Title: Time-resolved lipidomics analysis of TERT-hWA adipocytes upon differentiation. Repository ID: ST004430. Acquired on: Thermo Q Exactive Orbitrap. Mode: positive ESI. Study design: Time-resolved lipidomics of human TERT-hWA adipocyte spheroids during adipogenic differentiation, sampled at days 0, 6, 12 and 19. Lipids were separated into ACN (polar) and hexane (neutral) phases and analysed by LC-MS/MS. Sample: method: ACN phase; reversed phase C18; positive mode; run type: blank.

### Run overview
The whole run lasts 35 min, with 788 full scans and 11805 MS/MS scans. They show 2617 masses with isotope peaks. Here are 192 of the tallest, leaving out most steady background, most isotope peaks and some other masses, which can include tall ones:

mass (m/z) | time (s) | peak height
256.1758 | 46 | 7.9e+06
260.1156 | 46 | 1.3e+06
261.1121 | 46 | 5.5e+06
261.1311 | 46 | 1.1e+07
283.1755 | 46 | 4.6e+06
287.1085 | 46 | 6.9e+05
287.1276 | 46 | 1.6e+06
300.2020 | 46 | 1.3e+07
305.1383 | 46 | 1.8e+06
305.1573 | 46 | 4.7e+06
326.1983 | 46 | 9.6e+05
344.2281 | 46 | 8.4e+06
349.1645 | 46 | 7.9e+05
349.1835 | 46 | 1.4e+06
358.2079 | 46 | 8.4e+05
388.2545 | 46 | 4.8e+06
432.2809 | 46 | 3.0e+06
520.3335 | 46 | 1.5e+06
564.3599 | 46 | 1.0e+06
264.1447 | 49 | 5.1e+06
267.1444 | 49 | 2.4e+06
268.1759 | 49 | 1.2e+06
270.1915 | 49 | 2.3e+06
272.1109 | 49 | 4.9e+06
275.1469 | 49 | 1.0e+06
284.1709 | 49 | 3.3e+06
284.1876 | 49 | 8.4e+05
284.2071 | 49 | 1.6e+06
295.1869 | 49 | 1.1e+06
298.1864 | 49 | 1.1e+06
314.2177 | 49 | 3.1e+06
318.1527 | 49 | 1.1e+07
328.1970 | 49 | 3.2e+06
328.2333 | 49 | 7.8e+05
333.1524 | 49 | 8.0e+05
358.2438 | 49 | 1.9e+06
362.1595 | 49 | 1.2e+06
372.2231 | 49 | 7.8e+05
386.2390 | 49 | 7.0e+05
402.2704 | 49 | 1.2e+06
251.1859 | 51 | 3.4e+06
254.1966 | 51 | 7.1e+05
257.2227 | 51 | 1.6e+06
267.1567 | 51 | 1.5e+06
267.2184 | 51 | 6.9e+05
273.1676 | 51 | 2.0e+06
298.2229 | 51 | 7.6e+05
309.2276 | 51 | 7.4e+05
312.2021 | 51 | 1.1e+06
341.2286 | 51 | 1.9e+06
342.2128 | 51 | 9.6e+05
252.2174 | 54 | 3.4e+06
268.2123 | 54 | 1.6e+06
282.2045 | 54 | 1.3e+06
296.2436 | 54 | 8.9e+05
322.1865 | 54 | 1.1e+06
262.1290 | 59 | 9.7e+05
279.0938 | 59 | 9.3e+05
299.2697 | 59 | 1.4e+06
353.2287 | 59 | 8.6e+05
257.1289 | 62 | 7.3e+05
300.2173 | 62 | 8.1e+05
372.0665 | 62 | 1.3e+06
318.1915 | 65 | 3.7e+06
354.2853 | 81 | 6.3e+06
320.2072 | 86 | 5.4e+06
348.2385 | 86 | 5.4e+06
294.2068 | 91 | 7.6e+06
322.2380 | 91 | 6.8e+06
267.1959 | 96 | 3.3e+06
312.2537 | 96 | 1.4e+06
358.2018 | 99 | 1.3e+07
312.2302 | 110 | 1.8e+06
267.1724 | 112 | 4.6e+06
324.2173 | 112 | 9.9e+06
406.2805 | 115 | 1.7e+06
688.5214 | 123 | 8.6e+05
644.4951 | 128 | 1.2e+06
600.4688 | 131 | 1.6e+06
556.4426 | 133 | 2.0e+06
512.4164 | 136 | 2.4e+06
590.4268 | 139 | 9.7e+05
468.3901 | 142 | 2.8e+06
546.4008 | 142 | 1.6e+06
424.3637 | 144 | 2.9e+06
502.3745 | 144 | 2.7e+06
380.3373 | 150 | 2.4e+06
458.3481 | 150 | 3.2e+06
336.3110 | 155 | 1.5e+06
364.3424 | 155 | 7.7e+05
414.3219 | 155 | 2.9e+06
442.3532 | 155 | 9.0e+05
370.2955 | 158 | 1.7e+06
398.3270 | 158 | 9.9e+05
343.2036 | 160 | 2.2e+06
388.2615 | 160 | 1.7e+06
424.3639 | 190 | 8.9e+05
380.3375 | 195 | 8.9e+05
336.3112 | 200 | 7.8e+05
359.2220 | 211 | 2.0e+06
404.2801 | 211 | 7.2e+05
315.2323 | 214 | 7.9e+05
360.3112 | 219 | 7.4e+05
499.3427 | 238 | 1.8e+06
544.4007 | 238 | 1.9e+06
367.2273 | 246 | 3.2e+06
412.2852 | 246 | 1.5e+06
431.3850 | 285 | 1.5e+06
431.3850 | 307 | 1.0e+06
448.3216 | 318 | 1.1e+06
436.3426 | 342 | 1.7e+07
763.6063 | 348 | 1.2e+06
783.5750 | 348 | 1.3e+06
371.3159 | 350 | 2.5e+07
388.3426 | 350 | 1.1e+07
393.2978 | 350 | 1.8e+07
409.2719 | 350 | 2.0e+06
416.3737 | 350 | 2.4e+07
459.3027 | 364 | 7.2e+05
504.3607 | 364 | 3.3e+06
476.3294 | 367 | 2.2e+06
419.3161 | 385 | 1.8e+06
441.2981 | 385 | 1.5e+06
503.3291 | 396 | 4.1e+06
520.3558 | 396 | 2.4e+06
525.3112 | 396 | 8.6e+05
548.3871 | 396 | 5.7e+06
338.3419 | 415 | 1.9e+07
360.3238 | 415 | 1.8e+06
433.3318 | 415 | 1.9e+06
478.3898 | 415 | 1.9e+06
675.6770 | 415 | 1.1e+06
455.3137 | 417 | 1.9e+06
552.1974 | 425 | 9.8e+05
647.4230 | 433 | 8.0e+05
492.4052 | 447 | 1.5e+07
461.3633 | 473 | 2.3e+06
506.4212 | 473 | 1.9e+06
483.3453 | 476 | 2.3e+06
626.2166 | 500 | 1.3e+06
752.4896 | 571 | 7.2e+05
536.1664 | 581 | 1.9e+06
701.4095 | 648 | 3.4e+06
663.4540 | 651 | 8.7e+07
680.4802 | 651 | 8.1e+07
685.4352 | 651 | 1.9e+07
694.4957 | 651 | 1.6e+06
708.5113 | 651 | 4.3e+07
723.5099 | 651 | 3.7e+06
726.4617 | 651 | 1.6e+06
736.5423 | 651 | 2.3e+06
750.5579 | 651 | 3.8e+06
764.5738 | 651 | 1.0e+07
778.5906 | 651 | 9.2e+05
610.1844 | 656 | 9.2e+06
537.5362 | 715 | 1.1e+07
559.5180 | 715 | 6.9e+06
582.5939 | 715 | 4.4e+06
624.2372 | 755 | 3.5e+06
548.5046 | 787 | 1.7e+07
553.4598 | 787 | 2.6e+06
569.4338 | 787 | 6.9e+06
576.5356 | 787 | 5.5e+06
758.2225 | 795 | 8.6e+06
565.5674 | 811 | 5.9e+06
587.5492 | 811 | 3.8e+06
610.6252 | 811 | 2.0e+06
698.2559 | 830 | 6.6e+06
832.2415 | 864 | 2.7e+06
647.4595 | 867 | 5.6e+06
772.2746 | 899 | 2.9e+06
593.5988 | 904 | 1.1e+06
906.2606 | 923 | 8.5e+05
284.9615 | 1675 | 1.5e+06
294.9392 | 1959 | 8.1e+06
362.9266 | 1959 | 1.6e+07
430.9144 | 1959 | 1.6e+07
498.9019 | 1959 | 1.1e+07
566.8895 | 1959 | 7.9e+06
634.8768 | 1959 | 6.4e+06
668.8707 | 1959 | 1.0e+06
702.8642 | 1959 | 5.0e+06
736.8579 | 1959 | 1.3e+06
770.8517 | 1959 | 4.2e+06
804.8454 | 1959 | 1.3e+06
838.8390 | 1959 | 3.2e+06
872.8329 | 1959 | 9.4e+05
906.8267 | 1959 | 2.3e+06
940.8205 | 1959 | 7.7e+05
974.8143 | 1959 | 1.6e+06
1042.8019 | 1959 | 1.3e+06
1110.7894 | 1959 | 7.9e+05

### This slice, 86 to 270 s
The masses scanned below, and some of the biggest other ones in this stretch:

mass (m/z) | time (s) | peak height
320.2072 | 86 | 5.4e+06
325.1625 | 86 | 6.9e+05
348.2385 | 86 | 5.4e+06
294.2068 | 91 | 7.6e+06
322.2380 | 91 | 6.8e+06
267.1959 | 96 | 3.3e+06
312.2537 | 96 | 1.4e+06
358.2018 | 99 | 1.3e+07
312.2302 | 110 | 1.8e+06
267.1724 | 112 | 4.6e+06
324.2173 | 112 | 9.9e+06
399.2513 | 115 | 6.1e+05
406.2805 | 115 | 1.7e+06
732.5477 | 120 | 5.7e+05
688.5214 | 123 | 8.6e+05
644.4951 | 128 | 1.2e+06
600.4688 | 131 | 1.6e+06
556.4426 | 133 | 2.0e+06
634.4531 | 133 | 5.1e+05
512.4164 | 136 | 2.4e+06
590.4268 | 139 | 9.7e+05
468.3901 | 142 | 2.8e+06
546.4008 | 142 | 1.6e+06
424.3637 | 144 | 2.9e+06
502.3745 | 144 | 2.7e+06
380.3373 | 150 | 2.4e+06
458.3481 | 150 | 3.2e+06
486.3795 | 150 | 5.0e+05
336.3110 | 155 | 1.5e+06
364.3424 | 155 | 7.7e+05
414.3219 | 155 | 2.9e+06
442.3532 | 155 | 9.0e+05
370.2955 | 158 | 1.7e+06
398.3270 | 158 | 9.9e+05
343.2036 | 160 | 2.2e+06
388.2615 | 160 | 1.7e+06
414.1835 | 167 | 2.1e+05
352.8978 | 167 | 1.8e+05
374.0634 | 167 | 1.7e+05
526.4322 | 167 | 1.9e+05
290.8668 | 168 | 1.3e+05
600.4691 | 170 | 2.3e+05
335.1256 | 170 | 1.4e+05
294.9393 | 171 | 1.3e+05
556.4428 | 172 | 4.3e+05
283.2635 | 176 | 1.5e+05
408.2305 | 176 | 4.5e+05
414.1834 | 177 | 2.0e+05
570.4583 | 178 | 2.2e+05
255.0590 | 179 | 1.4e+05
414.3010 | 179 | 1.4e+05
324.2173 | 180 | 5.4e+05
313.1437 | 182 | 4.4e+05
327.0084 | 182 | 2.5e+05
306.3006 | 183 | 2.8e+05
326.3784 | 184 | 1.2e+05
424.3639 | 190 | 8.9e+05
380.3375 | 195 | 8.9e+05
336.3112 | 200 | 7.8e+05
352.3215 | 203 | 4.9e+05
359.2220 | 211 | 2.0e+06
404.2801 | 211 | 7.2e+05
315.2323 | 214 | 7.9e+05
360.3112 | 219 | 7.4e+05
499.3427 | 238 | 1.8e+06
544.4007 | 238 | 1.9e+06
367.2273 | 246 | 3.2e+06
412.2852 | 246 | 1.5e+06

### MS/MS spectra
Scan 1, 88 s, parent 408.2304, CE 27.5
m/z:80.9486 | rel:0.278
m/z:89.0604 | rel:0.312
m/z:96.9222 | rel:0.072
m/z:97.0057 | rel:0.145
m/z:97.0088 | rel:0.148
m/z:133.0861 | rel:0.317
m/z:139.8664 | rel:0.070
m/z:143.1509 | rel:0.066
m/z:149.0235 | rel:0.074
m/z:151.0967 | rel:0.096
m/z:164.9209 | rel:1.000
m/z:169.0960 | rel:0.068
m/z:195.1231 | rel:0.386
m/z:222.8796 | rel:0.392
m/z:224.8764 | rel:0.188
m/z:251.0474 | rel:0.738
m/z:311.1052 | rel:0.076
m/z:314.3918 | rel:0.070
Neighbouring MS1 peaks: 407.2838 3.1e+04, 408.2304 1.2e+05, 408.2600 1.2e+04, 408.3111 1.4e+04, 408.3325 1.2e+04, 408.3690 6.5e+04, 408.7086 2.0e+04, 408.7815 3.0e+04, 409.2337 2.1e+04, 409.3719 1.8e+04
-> By mass alone: 151.0967 C6H15O4+, 133.0861 C6H13O3+, 89.0604 C4H9O2+. Formula: undetermined. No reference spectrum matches. The spectrum may be mixed.

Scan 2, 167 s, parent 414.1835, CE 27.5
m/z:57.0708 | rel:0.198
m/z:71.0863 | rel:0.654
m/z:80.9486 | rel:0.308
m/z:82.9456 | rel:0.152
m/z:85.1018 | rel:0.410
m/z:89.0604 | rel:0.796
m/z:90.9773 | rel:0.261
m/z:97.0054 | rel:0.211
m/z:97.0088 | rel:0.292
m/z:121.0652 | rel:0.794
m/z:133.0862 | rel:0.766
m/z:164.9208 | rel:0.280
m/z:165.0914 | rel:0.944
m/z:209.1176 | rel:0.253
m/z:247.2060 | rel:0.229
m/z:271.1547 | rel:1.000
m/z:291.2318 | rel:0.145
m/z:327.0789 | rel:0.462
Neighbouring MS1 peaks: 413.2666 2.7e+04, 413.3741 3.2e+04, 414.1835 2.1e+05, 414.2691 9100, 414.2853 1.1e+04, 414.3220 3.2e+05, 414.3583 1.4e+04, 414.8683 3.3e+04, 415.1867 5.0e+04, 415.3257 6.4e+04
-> By mass alone: 165.0914 C10H13O2+, 133.0862 C6H13O3+, 121.0652 C8H9O+, 89.0604 C4H9O2+, 85.1018 C6H13+. Formula: undetermined. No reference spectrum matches. The spectrum may be mixed.

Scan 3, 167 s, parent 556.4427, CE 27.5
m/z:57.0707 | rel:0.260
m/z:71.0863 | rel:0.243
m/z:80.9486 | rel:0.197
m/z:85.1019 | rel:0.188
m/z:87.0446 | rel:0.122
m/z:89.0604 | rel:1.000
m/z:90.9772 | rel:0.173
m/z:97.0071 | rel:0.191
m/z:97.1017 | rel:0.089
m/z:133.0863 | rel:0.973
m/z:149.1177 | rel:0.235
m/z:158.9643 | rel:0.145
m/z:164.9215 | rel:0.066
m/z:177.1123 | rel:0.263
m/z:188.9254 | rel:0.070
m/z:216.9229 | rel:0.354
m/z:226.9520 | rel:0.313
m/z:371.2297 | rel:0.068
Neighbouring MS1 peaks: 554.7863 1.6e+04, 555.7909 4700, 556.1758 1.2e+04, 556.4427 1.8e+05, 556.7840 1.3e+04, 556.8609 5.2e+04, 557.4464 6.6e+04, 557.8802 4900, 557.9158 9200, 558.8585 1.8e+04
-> [M+NH4]+ of C28H58O9; probably Octaethylene glycol monododecyl ether, CCCCCCCCCCCCOCCOCCOCCOCCOCCOCCOCCOCCO or a near isomer. Confidence 0.75.
Peaks: 177.1123 C8H17O4+; 149.1177 C7H17O3+; 133.0863 C6H13O3+; 97.1017 C7H13+; 89.0604 C4H9O2+; 87.0446 C4H7O2+; 85.1019 C6H13+; 71.0863 C5H11+; 57.0707 C4H9+

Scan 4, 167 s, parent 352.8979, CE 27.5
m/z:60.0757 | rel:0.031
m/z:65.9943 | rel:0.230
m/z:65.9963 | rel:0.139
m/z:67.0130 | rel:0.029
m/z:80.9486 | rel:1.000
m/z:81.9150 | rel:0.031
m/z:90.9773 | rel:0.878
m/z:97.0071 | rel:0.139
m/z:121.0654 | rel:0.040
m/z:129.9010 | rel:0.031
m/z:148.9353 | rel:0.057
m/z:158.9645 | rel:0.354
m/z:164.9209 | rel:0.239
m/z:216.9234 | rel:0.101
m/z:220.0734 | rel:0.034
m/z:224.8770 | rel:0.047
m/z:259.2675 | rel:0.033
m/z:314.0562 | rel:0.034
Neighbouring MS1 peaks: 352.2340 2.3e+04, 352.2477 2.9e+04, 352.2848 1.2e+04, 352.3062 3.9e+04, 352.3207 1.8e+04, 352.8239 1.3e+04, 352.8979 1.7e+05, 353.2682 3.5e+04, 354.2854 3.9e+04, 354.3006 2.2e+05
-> Likely inorganic or metal-containing ion. Confidence 0.80.

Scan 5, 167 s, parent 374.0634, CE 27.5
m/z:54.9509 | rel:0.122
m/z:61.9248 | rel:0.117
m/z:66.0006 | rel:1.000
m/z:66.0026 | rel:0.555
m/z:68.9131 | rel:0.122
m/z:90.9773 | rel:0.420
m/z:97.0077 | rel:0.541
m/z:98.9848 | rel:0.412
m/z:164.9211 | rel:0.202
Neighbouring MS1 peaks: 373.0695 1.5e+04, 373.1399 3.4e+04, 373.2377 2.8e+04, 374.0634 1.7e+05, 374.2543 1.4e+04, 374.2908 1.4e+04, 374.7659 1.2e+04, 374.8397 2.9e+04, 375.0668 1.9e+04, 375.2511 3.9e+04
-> Likely inorganic or metal-containing ion. A better scan would help confirm this. Confidence 0.78.

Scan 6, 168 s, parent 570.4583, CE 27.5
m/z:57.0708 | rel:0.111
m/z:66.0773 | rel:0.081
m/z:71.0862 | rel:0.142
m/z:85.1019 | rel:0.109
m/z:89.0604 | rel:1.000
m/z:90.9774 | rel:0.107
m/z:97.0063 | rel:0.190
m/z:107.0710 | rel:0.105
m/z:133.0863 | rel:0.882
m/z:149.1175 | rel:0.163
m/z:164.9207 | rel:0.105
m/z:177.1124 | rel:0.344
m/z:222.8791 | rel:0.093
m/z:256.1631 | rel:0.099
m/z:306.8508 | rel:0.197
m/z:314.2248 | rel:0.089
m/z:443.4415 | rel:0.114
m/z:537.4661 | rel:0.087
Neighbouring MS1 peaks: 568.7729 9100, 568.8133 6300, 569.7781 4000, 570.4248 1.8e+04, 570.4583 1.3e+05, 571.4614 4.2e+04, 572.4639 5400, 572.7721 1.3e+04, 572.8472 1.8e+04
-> Likely formula C29H60O9 ([M+NH4]+, ion C29H64NO9+). Confidence 0.89.
Peaks: 177.1124 C8H17O4+; 149.1175 C7H17O3+; 133.0863 C6H13O3+; 107.0710 C4H11O3+; 89.0604 C4H9O2+; 85.1019 C6H13+; 71.0862 C5H11+; 57.0708 C4H9+
Candidates for C29H60O9 [M+NH4]+, with the chance of each: CCCCCCCCCCCCCOCCOCCOCCOCCOCCOCCOCCOCCO: 17%; CCCCCCCCCCCC(C)OCCOCCOCCOCCOCCOCCOCCOCCO: 10%; CCCCCCCCCCOCCOCCOCCOCCOCCOCCOCCOCCOC(C)C: 5%; CC(C)CCCCCCCCCCOCCOCCOCCOCCOCCOCCOCCOCCO: 3%; not listed: 65%

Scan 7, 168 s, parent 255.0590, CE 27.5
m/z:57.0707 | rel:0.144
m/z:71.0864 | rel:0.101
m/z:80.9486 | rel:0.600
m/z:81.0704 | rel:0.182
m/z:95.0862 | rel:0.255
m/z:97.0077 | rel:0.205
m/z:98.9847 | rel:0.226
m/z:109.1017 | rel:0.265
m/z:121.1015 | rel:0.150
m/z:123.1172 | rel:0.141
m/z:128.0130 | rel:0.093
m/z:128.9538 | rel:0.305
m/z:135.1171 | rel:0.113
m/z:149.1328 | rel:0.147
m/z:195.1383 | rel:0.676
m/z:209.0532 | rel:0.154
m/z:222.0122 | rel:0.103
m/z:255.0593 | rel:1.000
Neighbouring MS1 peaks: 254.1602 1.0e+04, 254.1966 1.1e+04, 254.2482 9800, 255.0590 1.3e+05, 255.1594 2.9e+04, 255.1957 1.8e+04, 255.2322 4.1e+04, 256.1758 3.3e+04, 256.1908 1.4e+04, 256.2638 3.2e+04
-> Neutral losses: CH2O2 to 209.0532. Formula: undetermined. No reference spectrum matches.

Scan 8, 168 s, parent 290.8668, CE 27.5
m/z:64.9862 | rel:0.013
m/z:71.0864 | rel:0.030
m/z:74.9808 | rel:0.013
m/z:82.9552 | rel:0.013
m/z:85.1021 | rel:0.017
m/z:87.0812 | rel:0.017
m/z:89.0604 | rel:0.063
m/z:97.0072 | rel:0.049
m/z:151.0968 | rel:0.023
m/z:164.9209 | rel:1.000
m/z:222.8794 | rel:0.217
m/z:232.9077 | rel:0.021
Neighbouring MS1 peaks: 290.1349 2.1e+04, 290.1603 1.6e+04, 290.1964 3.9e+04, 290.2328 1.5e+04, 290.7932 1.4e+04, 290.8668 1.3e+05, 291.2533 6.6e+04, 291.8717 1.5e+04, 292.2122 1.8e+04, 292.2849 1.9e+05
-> Likely inorganic or metal-containing ion. Confidence 0.80.

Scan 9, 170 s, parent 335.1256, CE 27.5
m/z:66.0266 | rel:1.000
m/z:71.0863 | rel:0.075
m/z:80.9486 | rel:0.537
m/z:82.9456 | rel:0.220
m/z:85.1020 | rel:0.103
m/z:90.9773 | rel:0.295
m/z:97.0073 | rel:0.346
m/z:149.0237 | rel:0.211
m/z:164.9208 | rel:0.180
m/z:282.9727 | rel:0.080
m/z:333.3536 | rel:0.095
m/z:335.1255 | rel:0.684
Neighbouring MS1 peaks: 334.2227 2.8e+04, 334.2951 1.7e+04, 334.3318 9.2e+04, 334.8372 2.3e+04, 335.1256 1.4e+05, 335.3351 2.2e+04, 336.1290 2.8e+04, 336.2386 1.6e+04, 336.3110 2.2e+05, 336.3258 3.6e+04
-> Ion formula C19H20NaO4+; adduct and structure open. Another ion of the same compound would help confirm this. Much of the strong signal is not assigned to this ion.

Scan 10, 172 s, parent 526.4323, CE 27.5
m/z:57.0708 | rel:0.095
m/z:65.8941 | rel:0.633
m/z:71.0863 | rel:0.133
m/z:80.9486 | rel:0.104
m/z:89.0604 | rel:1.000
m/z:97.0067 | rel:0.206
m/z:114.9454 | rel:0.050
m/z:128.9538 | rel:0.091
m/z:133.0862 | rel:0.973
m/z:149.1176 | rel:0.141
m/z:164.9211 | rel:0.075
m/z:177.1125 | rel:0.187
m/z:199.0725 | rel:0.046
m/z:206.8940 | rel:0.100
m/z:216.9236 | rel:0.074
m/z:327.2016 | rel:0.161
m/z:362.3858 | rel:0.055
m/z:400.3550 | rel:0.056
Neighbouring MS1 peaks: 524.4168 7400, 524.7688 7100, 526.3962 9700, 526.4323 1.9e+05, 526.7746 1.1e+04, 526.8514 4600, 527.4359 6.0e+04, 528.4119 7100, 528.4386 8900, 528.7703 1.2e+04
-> Likely formula C27H56O8 ([M+NH4]+, ion C27H60NO8+). Confidence 0.88.
Peaks: 327.2016 C14H31O8+; 149.1176 C7H17O3+; 71.0863 C5H11+; 57.0708 C4H9+
Candidates for C27H56O8 [M+NH4]+, with the chance of each: CCCCCCCCCCCCCOCCOCCOCCOCCOCCOCCOCCO: 27%; CC(C)CCCCCCCCCCOCCOCCOCCOCCOCCOCCOCCO: 7%; CCCCCCCCCCCC(C)OCCOCCOCCOCCOCCOCCOCCO (in silico): 4%; not listed: 62%

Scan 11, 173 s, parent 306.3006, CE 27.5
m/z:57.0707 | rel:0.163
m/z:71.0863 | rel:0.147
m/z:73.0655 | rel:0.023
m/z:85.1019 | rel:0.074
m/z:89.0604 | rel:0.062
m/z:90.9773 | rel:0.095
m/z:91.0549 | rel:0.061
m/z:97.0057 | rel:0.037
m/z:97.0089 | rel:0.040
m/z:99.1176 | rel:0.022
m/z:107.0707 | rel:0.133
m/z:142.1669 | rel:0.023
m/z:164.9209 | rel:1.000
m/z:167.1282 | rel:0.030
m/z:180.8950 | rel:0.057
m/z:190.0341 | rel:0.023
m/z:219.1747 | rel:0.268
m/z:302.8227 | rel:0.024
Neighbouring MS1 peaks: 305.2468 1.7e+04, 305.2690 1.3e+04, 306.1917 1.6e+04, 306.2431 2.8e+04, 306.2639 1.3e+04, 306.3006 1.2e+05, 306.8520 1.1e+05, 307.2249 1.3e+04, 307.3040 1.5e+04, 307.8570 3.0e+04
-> Likely formula C17H36O3 ([M+NH4]+, ion C17H40NO3+). Much of the strong signal is not assigned to this ion.

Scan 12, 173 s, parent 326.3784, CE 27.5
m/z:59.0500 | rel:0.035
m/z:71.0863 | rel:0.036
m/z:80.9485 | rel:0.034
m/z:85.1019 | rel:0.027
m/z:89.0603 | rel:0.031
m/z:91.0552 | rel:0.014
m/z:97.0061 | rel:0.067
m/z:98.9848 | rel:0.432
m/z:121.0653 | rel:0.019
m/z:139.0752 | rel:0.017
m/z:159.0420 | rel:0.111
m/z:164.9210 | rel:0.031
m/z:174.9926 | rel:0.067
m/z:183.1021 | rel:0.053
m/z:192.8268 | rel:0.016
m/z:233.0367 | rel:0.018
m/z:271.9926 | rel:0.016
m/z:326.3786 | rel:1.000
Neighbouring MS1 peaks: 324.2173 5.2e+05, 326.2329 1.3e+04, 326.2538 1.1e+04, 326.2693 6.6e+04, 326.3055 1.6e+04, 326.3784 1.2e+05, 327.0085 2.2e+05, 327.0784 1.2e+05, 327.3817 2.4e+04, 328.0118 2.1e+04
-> Best ion formula, uncertain: C22H48N+. The call may need more than this one scan. The spectrum may be mixed.

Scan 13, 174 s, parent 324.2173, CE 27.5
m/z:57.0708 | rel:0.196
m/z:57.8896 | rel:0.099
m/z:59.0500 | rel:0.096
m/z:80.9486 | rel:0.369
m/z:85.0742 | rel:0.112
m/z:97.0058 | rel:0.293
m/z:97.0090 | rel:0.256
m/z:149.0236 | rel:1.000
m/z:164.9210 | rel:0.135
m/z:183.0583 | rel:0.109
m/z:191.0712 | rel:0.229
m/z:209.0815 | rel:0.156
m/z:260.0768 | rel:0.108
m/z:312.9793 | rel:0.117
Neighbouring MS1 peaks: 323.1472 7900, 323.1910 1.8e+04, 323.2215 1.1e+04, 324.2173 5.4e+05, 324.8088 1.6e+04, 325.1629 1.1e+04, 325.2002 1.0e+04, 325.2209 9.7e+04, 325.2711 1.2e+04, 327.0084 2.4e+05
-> Ion formula C18H30NO4+; adduct and structure open. A better scan would help confirm this. Much of the strong signal is not assigned to this ion.

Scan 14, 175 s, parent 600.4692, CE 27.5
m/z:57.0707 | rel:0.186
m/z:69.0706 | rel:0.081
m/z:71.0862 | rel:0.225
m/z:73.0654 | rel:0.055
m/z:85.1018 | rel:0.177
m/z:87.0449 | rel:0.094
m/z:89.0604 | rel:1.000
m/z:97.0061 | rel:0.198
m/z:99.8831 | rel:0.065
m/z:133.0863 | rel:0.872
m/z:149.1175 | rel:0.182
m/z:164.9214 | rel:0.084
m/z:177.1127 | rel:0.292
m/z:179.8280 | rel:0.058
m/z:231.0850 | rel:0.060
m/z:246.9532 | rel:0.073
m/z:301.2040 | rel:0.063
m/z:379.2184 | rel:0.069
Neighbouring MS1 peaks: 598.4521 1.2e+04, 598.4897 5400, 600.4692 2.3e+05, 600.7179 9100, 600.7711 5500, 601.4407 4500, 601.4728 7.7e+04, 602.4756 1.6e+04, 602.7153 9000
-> [M+NH4]+ of C30H62O10; probably Polidocanol, CCCCCCCCCCCCOCCOCCOCCOCCOCCOCCOCCOCCOCCO or a near isomer. Confidence 0.79.
Peaks: 177.1127 C8H17O4+; 149.1175 C7H17O3+; 133.0863 C6H13O3+; 89.0604 C4H9O2+; 87.0449 C4H7O2+; 85.1018 C6H13+; 73.0654 C4H9O+; 71.0862 C5H11+; 69.0706 C5H9+; 57.0707 C4H9+

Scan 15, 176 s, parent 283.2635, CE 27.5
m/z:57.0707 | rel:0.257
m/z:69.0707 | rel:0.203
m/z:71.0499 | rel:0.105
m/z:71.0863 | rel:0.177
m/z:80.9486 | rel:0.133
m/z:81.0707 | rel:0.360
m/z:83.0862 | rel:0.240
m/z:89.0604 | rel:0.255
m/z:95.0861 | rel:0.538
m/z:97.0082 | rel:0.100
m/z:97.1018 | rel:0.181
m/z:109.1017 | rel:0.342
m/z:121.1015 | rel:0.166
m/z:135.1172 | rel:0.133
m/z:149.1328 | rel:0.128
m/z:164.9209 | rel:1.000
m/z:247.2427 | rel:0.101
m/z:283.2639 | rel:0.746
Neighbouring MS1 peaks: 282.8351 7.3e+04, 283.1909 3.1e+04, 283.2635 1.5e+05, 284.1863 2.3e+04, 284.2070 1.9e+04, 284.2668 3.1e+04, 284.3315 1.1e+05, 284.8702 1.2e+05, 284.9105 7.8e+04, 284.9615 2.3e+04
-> Likely formula C18H34O2 ([M+H]+, ion C18H35O2+). Confidence 0.91. The spectrum may be mixed.
Peaks: 283.2639 precursor; 247.2427 C18H31+ (2 H2O lost); 149.1328 C11H17+; 135.1172 C10H15+; 121.1015 C9H13+; 109.1017 C8H13+; 97.1018 C7H13+; 95.0861 C7H11+; 83.0862 C6H11+; 81.0707 C6H9+; 71.0863 C5H11+; 71.0499 C4H7O+; 69.0707 C5H9+; 57.0707 C4H9+

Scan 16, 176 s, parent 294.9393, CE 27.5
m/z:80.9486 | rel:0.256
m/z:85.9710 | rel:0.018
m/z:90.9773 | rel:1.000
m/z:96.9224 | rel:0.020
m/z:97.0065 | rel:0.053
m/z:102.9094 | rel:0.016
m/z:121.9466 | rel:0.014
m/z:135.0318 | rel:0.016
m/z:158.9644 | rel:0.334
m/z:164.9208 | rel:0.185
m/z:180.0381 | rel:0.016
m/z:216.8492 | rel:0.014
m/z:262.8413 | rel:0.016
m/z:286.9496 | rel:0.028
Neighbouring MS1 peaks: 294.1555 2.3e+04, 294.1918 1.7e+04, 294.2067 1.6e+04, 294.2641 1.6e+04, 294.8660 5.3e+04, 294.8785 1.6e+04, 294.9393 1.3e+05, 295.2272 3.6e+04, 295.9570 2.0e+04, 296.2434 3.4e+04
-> Likely salt cluster ion. Confidence 0.80. The spectrum may be mixed.

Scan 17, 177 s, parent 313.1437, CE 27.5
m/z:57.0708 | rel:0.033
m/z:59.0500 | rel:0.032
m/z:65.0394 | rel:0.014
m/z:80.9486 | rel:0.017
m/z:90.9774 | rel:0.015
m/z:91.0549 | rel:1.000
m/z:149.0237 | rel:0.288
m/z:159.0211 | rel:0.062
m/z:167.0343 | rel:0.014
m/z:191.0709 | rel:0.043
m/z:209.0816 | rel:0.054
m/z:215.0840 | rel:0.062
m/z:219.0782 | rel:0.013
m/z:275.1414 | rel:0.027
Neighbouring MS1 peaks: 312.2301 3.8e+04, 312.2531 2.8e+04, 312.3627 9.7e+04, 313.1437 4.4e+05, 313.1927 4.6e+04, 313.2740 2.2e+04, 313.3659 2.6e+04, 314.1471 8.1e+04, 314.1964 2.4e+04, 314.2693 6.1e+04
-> [M+H]+ of C19H20O4; probably Benzyl butyl phthalate, CCCCOC(=O)c1ccccc1C(=O)OCc1ccccc1 or a near isomer. Confidence 0.83. Likely class: Benzene and substituted derivatives.
Peaks: 209.0816 C11H13O4+; 191.0709 C11H11O3+; 149.0237 C8H5O3+; 91.0549 C7H7+

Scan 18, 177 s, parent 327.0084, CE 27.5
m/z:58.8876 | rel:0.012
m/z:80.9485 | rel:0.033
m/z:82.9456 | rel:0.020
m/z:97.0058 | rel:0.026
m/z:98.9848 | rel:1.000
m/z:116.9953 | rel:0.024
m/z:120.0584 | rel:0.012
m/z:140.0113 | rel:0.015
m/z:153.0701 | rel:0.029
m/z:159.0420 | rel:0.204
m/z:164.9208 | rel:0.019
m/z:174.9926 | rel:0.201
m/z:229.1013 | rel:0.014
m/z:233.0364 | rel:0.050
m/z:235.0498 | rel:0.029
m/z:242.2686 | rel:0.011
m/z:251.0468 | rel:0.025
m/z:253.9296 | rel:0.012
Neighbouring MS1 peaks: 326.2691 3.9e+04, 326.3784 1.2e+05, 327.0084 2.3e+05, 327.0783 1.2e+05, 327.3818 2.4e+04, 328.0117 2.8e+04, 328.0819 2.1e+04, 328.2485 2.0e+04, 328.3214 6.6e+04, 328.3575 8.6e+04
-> Best ion formula, uncertain: C9H19Cl3O4P+.

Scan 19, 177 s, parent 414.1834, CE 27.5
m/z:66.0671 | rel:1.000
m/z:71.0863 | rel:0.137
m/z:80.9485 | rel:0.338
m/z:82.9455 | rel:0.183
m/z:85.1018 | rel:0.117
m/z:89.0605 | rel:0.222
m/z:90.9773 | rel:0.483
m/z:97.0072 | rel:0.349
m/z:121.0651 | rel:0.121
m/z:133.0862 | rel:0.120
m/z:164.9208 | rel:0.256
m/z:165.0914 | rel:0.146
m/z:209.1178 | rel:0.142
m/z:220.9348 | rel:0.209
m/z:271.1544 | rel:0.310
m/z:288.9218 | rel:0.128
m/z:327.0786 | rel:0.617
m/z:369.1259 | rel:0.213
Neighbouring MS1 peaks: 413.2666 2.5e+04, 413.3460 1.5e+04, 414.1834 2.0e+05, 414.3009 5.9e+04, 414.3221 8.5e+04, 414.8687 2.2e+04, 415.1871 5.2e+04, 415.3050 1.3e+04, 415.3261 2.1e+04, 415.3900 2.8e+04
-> Neutral losses: C2H7N to 369.1259. By mass alone: 165.0914 C10H13O2+, 133.0862 C6H13O3+, 121.0651 C8H9O+, 85.1018 C6H13+. Formula: undetermined. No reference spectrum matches.

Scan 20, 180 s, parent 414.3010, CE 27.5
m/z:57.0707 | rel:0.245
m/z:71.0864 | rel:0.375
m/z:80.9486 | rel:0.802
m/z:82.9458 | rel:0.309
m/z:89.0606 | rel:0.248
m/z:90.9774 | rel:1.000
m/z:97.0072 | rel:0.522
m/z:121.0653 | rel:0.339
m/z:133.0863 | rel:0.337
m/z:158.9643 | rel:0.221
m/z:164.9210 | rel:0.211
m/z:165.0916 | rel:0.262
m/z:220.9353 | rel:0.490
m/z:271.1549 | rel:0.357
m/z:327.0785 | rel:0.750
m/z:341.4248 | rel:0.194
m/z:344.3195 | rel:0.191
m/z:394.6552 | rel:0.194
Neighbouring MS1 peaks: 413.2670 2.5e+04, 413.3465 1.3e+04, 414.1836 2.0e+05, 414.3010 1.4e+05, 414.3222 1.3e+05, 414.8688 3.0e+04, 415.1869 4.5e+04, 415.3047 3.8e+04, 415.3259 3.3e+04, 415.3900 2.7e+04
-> By mass alone: 165.0916 C10H13O2+, 133.0863 C6H13O3+, 121.0653 C8H9O+. Formula: undetermined. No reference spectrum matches. The spectrum may be mixed.

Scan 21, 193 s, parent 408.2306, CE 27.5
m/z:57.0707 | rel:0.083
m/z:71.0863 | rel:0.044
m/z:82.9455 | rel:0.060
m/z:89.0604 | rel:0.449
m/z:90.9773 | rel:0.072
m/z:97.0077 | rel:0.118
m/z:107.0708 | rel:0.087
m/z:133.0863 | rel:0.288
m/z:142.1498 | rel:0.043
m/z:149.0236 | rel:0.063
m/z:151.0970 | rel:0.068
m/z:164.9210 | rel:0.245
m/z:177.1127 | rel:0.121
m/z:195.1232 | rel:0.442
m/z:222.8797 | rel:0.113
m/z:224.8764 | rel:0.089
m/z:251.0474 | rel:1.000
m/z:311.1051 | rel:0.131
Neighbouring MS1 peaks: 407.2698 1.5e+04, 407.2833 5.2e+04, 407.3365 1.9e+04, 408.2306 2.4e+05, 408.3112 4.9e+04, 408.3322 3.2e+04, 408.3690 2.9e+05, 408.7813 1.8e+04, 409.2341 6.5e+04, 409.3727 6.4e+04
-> By mass alone: 151.0970 C6H15O4+, 133.0863 C6H13O3+, 107.0708 C4H11O3+. Formula: undetermined. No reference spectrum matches. The spectrum may be mixed.

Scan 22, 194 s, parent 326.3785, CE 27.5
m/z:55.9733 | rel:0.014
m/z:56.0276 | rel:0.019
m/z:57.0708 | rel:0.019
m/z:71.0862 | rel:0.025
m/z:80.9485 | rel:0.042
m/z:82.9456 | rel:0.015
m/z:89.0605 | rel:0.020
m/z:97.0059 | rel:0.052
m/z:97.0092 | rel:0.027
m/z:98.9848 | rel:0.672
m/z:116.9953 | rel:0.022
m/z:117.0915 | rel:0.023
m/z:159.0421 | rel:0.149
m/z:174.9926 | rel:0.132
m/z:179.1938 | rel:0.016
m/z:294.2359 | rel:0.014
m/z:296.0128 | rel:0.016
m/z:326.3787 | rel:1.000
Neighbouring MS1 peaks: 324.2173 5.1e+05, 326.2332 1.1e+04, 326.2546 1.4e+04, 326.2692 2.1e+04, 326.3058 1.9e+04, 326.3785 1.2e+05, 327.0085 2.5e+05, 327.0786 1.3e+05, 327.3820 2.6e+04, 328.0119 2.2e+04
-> Best ion formula, uncertain: C22H48N+. The call may need more than this one scan.

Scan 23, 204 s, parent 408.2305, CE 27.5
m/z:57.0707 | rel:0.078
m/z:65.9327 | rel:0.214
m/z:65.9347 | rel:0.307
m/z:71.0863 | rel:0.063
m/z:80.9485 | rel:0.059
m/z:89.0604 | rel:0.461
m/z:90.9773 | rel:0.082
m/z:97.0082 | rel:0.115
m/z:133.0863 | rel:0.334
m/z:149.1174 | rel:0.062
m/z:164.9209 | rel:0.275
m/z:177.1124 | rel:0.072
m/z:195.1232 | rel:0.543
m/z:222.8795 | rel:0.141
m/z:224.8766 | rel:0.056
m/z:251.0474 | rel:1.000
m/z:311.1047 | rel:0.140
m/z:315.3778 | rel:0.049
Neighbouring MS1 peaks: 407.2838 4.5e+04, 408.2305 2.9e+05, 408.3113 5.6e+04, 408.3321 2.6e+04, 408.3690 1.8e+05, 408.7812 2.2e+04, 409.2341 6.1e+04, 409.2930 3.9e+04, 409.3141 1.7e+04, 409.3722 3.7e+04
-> By mass alone: 149.1174 C7H17O3+, 133.0863 C6H13O3+, 89.0604 C4H9O2+. Formula: undetermined. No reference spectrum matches.

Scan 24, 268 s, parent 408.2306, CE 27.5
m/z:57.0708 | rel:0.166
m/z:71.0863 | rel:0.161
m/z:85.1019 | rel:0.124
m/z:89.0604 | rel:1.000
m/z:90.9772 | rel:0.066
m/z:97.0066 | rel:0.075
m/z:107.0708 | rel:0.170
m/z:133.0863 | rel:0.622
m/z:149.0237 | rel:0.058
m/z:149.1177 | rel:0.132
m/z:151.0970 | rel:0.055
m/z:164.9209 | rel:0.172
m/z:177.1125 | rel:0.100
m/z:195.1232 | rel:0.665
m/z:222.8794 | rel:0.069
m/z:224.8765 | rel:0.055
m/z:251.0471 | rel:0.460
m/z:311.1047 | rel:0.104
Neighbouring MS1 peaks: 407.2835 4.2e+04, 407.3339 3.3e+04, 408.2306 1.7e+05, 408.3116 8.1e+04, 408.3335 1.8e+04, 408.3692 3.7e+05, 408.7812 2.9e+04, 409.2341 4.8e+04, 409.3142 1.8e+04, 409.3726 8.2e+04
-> By mass alone: 151.0970 C6H15O4+, 149.1177 C7H17O3+, 133.0863 C6H13O3+, 107.0708 C4H11O3+, 89.0604 C4H9O2+. Formula: undetermined. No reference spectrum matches. The spectrum may be mixed.

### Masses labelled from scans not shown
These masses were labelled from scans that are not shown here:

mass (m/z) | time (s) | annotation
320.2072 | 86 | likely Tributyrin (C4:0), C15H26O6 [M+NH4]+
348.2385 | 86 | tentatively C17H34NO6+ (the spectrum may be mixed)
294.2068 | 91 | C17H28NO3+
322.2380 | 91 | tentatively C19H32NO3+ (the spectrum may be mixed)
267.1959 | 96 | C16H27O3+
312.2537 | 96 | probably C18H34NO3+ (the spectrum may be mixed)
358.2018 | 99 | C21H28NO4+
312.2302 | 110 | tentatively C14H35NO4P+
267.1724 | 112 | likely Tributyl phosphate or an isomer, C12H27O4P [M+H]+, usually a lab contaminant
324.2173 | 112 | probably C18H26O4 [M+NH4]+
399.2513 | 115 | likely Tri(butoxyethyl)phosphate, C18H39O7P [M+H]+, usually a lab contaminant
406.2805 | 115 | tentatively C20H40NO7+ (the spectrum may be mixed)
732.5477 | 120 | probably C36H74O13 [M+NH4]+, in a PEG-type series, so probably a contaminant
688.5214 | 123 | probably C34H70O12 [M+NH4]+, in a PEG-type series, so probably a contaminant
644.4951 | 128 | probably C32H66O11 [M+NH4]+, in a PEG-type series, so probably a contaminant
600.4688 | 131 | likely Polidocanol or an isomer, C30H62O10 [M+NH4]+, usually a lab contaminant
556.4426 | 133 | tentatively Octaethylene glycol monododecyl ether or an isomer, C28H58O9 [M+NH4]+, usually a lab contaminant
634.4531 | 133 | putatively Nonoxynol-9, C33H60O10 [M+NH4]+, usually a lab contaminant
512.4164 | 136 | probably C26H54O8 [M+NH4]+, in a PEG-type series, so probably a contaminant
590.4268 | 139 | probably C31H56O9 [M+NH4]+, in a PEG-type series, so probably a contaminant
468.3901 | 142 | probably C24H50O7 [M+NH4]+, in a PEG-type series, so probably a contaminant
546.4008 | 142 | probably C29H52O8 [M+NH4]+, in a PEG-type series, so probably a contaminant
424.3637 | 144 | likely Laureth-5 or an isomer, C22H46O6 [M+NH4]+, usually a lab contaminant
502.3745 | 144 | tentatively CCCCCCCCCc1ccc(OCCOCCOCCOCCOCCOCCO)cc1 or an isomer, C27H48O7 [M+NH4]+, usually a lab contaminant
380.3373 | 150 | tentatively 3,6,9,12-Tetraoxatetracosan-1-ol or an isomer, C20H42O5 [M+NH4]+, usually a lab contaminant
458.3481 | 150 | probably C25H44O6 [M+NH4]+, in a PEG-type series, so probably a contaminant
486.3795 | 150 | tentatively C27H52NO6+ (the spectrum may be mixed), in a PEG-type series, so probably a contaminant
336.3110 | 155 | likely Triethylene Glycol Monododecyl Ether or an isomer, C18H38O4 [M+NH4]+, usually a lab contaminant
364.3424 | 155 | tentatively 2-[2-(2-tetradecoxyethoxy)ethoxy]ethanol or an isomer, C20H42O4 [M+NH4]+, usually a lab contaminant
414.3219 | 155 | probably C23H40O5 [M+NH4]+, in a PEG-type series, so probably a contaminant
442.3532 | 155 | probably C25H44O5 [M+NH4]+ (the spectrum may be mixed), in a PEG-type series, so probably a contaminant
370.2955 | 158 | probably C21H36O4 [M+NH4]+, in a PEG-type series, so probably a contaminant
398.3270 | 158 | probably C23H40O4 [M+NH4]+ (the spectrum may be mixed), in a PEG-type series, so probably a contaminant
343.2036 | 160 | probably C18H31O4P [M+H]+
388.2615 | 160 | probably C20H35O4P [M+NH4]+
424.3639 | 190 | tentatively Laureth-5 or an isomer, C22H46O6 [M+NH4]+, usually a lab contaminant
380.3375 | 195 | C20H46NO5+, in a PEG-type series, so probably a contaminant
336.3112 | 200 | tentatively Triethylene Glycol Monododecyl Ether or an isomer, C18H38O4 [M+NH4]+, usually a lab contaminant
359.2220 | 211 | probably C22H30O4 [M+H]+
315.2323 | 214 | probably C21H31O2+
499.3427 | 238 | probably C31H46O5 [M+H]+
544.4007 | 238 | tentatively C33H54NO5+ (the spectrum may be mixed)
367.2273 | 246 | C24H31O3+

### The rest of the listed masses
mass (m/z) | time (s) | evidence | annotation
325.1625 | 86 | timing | probably [M+Na]+ of the molecule that gives 320.2072 (likely Tributyrin (C4:0))
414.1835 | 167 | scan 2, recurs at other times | unknown (perhaps background, or a peak's tail)
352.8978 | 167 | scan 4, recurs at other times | probably an inorganic or metal-containing ion (perhaps background, or a peak's tail)
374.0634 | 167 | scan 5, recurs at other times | probably an inorganic or metal-containing ion (perhaps background, or a peak's tail)
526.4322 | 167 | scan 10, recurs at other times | probably C27H56O8 [M+NH4]+ (perhaps background, or a peak's tail)
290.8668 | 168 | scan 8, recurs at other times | probably an inorganic or metal-containing ion (perhaps background, or a peak's tail)
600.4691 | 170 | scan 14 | likely Polidocanol or an isomer, C30H62O10 [M+NH4]+, usually a lab contaminant
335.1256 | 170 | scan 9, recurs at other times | probably C19H20NaO4+ (the spectrum may be mixed) (perhaps background, or a peak's tail)
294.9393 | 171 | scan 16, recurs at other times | probably a salt cluster ion (perhaps background, or a peak's tail)
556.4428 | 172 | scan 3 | likely Octaethylene glycol monododecyl ether or an isomer, C28H58O9 [M+NH4]+, usually a lab contaminant
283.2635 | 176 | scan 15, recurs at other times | probably C18H34O2 [M+H]+ (the spectrum may be mixed) (perhaps background, or a peak's tail)
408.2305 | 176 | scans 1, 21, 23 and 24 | unknown
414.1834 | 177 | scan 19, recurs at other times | unknown (perhaps background, or a peak's tail)
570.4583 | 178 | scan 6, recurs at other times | probably C29H60O9 [M+NH4]+ (perhaps background, or a peak's tail)
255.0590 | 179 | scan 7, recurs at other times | unknown (perhaps background, or a peak's tail)
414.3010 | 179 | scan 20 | unknown
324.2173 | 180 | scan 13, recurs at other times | probably C18H30NO4+ (the spectrum may be mixed) (perhaps background, or a peak's tail)
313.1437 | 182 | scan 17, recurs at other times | likely Benzyl butyl phthalate or an isomer, C19H20O4 [M+H]+, usually a lab contaminant (perhaps background, or a peak's tail)
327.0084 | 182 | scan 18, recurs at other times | tentatively C9H19Cl3O4P+ (perhaps background, or a peak's tail)
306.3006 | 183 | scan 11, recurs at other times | probably C17H36O3 [M+NH4]+ (the spectrum may be mixed) (perhaps background, or a peak's tail)
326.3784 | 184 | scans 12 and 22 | tentatively C22H48N+ (the spectrum may be mixed)
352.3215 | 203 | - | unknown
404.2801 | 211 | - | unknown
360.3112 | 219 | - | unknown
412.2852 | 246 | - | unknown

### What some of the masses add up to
- At 86 s, 2 masses probably come from one molecule, likely Tributyrin (C4:0) (C15H26O6): 320.2072 [M+NH4]+ and 325.1625 [M+Na]+.